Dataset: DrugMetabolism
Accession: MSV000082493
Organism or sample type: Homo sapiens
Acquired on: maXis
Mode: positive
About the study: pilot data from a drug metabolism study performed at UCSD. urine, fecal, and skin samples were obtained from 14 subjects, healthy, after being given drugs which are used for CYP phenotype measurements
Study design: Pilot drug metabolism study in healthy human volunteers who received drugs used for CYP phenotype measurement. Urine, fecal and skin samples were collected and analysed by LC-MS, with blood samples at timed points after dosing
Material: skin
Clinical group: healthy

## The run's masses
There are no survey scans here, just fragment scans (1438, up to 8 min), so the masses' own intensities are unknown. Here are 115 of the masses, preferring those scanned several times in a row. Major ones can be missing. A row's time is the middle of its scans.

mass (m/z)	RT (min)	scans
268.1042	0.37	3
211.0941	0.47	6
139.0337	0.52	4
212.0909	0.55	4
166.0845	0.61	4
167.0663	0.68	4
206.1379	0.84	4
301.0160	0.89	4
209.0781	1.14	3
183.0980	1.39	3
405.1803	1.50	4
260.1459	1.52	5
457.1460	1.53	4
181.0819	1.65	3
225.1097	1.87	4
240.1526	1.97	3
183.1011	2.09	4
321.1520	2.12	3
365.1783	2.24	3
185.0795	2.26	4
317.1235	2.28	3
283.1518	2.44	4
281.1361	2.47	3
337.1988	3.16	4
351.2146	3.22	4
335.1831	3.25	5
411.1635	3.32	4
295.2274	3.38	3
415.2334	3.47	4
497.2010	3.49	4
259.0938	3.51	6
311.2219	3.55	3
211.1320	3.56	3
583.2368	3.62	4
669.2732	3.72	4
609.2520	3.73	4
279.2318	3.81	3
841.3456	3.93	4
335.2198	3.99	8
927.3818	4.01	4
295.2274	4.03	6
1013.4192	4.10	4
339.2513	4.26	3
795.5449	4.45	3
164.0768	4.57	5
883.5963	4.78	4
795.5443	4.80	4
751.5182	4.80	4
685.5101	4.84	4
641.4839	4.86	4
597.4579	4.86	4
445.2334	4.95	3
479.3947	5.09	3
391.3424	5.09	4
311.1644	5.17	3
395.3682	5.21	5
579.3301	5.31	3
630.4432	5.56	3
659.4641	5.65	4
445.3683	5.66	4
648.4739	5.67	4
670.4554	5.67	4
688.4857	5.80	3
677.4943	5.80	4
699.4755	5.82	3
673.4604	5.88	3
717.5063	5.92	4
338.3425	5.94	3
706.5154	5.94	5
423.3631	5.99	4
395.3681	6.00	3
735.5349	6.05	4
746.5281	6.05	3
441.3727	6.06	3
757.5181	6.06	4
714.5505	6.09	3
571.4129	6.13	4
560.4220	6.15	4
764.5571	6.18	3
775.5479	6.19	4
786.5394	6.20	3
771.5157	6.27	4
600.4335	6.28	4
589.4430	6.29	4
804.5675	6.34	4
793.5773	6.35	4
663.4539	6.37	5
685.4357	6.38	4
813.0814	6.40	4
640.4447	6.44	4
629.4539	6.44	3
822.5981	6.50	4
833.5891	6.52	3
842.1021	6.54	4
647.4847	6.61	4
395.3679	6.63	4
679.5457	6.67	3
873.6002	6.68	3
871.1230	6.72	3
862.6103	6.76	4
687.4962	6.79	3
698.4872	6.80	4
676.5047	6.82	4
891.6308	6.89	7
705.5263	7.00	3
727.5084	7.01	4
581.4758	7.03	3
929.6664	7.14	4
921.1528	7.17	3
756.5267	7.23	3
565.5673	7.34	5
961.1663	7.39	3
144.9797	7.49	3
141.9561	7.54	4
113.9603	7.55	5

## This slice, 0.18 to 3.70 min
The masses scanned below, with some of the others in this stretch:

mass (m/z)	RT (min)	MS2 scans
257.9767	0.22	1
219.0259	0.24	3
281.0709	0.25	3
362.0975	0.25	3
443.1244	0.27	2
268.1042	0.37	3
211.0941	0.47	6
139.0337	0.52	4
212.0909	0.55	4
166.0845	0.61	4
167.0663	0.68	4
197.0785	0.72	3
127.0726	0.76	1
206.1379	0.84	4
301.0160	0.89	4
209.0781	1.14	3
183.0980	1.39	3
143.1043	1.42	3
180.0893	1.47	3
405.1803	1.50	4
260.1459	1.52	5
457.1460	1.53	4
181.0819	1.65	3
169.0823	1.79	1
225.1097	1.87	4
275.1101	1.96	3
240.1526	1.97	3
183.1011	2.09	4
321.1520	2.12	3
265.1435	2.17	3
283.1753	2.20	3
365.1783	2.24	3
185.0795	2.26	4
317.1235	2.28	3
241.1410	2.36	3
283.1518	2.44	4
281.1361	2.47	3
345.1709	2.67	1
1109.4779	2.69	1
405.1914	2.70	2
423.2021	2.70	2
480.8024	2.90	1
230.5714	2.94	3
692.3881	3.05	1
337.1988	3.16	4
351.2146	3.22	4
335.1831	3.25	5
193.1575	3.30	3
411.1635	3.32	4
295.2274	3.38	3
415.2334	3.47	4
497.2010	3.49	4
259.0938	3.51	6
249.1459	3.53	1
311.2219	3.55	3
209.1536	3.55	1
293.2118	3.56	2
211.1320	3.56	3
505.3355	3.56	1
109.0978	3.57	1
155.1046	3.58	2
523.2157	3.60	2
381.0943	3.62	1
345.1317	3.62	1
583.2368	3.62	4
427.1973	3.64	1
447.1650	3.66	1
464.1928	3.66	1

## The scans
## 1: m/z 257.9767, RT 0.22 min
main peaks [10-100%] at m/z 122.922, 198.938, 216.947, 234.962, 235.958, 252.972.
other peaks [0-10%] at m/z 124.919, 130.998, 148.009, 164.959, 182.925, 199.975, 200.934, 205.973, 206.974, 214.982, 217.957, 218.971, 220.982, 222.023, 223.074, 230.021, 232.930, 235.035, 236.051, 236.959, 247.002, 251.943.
Likely inorganic or metal-containing ion. This scan alone may not settle the call.

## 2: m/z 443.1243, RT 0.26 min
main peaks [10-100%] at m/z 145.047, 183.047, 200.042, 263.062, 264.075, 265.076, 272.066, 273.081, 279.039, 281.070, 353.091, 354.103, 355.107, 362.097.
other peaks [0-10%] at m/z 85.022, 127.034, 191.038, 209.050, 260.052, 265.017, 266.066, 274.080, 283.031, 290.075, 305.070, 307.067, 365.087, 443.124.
Precursor loses C6H10O5 to 281.070, C6H12O6 to 263.062.

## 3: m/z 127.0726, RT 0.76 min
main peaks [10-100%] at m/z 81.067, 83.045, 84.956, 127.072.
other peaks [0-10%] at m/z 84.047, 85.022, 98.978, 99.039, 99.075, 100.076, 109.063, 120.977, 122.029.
Precursor loses H2O to 109.063, CH2O2 to 81.067. Tentative composition C5H12NaO2+. This scan alone may not settle the call.

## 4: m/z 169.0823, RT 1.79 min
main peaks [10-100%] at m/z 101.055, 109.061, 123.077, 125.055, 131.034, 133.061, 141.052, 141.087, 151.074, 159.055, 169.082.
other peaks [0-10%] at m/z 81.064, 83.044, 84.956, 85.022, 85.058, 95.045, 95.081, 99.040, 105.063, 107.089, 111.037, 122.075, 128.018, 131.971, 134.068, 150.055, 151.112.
Precursor loses CO to 141.087, 2 H2O to 133.061, CH2O2 to 123.077, C2H4O2 to 109.061.

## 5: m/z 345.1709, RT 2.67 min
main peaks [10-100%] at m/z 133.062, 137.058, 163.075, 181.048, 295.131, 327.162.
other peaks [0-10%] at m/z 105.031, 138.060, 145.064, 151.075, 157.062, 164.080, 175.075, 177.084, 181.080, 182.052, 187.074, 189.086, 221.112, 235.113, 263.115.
Assigned product ions: 163.075 C10H11O2+, 137.058 C8H9O2+. The ion is C20H25O5+. Class: Dibenzylbutane lignans.

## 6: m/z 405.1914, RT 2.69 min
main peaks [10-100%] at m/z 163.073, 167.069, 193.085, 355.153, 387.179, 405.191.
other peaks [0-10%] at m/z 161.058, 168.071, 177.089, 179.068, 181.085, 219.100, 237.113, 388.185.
Peaks explained: 387.179 C22H27O6+, 355.153 C21H23O5+, 193.085 C11H13O3+, 167.069 C9H11O3+. The ion is C22H29O7+.

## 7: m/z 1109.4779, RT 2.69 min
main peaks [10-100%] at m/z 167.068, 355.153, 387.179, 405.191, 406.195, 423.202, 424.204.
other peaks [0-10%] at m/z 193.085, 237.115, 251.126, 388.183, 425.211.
Fragments: 423.202 C22H31O8+, 387.179 C22H27O6+, 355.153 C21H23O5+, 251.126 C14H19O4+, 193.085 C11H13O3+, 167.068 C9H11O3+. The ion is C54H77O24+. Class: Lignan glycosides.

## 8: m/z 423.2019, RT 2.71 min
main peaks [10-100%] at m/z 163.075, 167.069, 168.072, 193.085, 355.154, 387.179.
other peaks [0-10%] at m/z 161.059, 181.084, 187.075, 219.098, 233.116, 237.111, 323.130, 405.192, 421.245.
Precursor loses 2 H2O to 387.179. Fragment formulas: 355.154 C21H23O5+, 193.085 C11H13O3+, 167.069 C9H11O3+. [M+H]+ of C22H30O8; best candidate, uncertain: 5,5'-Dimethoxysecoisolariciresinol, COc1cc(CC(CO)C(CO)Cc2cc(OC)c(O)c(OC)c2)cc(OC)c1O. Class: Dibenzylbutane lignans.
Chance of each structure for C22H30O8 [M+H]+:
- 5,5'-Dimethoxysecoisolariciresinol, COc1cc(CC(CO)C(CO)Cc2cc(OC)c(O)c(OC)c2)cc(OC)c1O 0.58
- none of these 0.42

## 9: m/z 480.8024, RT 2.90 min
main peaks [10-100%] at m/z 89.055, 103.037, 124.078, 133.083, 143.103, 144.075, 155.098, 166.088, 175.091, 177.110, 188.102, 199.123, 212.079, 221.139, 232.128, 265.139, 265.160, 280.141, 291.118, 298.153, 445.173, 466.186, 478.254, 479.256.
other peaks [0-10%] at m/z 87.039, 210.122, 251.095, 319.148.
Small ions: 144.075 C5H10N3O2+, 103.037 C4H7O3+.

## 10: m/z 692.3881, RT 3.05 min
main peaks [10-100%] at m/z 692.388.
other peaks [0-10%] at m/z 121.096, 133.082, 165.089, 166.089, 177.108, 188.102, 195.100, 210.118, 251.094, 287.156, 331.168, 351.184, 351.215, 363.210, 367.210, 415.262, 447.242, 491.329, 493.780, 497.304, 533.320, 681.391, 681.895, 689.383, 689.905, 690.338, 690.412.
Small ions: 121.096 C4H13N2O2+.

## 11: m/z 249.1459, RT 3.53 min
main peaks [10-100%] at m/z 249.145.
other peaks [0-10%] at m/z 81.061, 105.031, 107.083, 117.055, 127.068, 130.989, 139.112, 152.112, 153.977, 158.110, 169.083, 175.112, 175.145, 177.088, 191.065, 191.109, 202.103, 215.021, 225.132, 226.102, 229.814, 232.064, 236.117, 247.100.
Precursor loses C2H2O3 to 175.145. The ion is C13H22NaO3+. This ion alone may not settle the call.

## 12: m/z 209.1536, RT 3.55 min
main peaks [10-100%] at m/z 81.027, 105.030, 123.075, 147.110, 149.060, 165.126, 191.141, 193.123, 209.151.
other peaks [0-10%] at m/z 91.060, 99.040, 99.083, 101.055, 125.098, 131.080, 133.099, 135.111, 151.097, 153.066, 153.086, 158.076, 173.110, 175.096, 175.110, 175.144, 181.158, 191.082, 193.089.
Precursor loses H2O to 191.141. Tentative composition C13H21O2+. Some main peaks are unassigned, so the spectrum may be mixed.

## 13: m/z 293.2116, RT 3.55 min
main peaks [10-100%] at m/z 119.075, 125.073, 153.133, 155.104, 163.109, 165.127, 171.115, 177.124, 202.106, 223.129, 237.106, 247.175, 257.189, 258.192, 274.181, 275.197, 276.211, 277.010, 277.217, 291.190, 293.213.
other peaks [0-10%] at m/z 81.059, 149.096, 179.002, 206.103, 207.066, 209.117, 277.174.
Precursor loses 2 H2O to 257.189. Tentative composition C18H29O3+.

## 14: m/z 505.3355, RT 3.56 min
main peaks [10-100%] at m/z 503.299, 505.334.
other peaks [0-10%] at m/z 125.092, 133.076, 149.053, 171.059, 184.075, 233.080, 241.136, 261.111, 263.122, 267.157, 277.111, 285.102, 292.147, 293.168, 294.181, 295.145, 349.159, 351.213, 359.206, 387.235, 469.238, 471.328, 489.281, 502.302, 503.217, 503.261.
Tentative composition C24H50NaO9+. This ion alone may not settle the call.

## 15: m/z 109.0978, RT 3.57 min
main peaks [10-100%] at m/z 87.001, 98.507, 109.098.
Tentative composition C6H14Na+. Possibly formed in the source.

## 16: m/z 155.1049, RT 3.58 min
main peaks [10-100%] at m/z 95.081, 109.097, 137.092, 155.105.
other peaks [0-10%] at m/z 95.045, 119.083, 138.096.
Tentative composition C7H16NaO2+.

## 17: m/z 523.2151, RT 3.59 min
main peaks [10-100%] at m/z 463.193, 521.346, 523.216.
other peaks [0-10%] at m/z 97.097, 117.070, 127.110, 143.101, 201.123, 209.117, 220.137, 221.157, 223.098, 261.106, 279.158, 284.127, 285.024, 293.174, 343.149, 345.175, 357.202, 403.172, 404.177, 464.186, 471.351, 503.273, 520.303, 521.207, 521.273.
Precursor loses C2H4O2 to 463.193. Tentative composition C24H36NaO11+. This scan alone may not settle the call.

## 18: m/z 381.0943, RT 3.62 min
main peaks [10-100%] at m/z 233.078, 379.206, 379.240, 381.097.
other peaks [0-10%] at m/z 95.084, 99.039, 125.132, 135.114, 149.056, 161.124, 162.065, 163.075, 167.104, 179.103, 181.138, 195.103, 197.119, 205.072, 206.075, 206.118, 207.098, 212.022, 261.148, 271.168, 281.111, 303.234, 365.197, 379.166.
Small ions: 125.132 C9H17+.

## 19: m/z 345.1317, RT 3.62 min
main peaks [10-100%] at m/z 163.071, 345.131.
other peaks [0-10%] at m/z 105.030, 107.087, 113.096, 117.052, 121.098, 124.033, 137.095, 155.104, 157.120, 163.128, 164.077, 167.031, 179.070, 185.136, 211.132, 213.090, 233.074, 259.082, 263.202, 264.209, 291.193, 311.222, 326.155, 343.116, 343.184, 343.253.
Precursor loses C5H8O4 to 213.090. Tentative composition C19H21O6+. This scan alone may not settle the call.

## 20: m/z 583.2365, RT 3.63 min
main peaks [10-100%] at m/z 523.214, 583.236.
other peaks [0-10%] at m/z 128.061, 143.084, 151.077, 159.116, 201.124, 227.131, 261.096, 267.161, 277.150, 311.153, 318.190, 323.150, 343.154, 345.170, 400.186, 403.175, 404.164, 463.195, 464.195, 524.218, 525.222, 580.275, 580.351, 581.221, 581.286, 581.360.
Precursor loses C2H4O2 to 523.214, C6H12O6 to 403.175. Tentative composition C26H40NaO13+. This scan alone may not settle the call.

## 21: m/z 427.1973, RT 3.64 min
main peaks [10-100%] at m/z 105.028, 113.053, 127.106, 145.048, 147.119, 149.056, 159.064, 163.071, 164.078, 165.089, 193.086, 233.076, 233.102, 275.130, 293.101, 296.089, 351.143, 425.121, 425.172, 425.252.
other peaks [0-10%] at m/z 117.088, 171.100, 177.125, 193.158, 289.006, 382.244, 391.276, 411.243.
Tentative composition C25H28N2NaO3+. This ion alone may not settle the call.

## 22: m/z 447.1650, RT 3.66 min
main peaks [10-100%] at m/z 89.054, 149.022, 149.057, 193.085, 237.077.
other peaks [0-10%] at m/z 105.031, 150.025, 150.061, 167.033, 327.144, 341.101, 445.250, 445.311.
Fragment formulas: 237.077 C12H13O5+, 193.085 C11H13O3+, 149.022 C8H5O3+. Ion C23H27O9+, likely [M+H]+ of C23H26O9; structure open. Some main peaks are unassigned, so the spectrum may be mixed.

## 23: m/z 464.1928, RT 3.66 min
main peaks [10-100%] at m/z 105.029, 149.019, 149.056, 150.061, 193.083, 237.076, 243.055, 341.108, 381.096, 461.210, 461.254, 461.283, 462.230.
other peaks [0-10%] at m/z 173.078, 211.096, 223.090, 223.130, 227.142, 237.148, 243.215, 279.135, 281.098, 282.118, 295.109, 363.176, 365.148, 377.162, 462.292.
Appears at about the same time as scan 22, and together they fit one molecule, C23H26O9, as [M+H]+ there and [M+NH4]+ here. That would make the ion C23H30NO9+.

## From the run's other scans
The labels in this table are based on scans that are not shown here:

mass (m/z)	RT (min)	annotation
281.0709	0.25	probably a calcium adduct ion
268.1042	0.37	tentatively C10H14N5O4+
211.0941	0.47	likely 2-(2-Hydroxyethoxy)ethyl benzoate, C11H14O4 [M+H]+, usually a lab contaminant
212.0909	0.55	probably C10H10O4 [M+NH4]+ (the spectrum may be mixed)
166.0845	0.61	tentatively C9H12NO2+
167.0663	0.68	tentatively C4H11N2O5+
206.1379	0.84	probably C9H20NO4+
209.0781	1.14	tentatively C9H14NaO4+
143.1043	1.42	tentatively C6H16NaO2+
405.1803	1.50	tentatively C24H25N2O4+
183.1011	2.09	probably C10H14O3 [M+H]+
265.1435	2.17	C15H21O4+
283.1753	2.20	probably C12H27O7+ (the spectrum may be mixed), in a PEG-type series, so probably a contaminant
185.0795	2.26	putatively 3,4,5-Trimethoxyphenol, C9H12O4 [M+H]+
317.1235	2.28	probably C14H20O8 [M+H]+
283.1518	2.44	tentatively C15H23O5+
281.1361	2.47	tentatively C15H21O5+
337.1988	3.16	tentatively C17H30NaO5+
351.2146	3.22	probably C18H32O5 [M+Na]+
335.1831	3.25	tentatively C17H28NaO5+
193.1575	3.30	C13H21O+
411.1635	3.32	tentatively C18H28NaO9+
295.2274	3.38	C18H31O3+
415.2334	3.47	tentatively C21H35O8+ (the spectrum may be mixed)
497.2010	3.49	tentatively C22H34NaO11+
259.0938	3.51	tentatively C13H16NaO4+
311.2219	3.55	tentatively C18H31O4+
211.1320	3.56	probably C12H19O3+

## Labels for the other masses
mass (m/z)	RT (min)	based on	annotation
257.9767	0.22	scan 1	probably an inorganic or metal-containing ion
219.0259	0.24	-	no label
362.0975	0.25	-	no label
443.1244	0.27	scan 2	no label
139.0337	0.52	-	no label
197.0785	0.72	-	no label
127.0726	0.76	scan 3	tentatively C5H12NaO2+
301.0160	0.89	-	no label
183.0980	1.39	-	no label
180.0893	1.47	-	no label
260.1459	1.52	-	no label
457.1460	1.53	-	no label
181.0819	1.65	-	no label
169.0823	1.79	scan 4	no label
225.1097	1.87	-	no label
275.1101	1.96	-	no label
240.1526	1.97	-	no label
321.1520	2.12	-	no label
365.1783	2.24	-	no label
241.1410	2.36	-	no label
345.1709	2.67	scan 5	C20H25O5+
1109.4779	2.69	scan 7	C54H77O24+
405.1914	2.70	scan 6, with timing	probably [M+H-H2O]+ of the molecule that gives 423.2021 (tentatively 5,5'-Dimethoxysecoisolariciresinol)
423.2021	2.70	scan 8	tentatively 5,5'-Dimethoxysecoisolariciresinol, C22H30O8 [M+H]+
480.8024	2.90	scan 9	no label
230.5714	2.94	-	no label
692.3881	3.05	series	probably an ethoxylated polymer, in a series 44.026 Da apart in neutral mass
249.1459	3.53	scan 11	probably C13H22NaO3+
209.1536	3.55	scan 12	tentatively C13H21O2+ (the spectrum may be mixed)
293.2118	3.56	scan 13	tentatively C18H29O3+
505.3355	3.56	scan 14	tentatively C24H50NaO9+
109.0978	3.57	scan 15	tentatively C6H14Na+
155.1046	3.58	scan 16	tentatively C7H16NaO2+
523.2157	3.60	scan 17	tentatively C24H36NaO11+
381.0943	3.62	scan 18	no label
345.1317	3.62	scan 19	tentatively C19H21O6+
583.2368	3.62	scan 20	tentatively C26H40NaO13+
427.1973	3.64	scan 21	tentatively C25H28N2NaO3+
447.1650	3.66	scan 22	probably C23H26O9 [M+H]+ (the spectrum may be mixed)
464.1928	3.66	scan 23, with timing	probably [M+NH4]+ of the molecule that gives 447.1650 (C23H26O9)

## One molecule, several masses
- At 2.70 min, 2 masses probably come from one molecule, tentatively 5,5'-Dimethoxysecoisolariciresinol (C22H30O8): 423.2021 [M+H]+ and 405.1914 [M+H-H2O]+.
- At 3.66 min, 2 masses probably come from one molecule, C23H26O9: 447.1650 [M+H]+ and 464.1928 [M+NH4]+.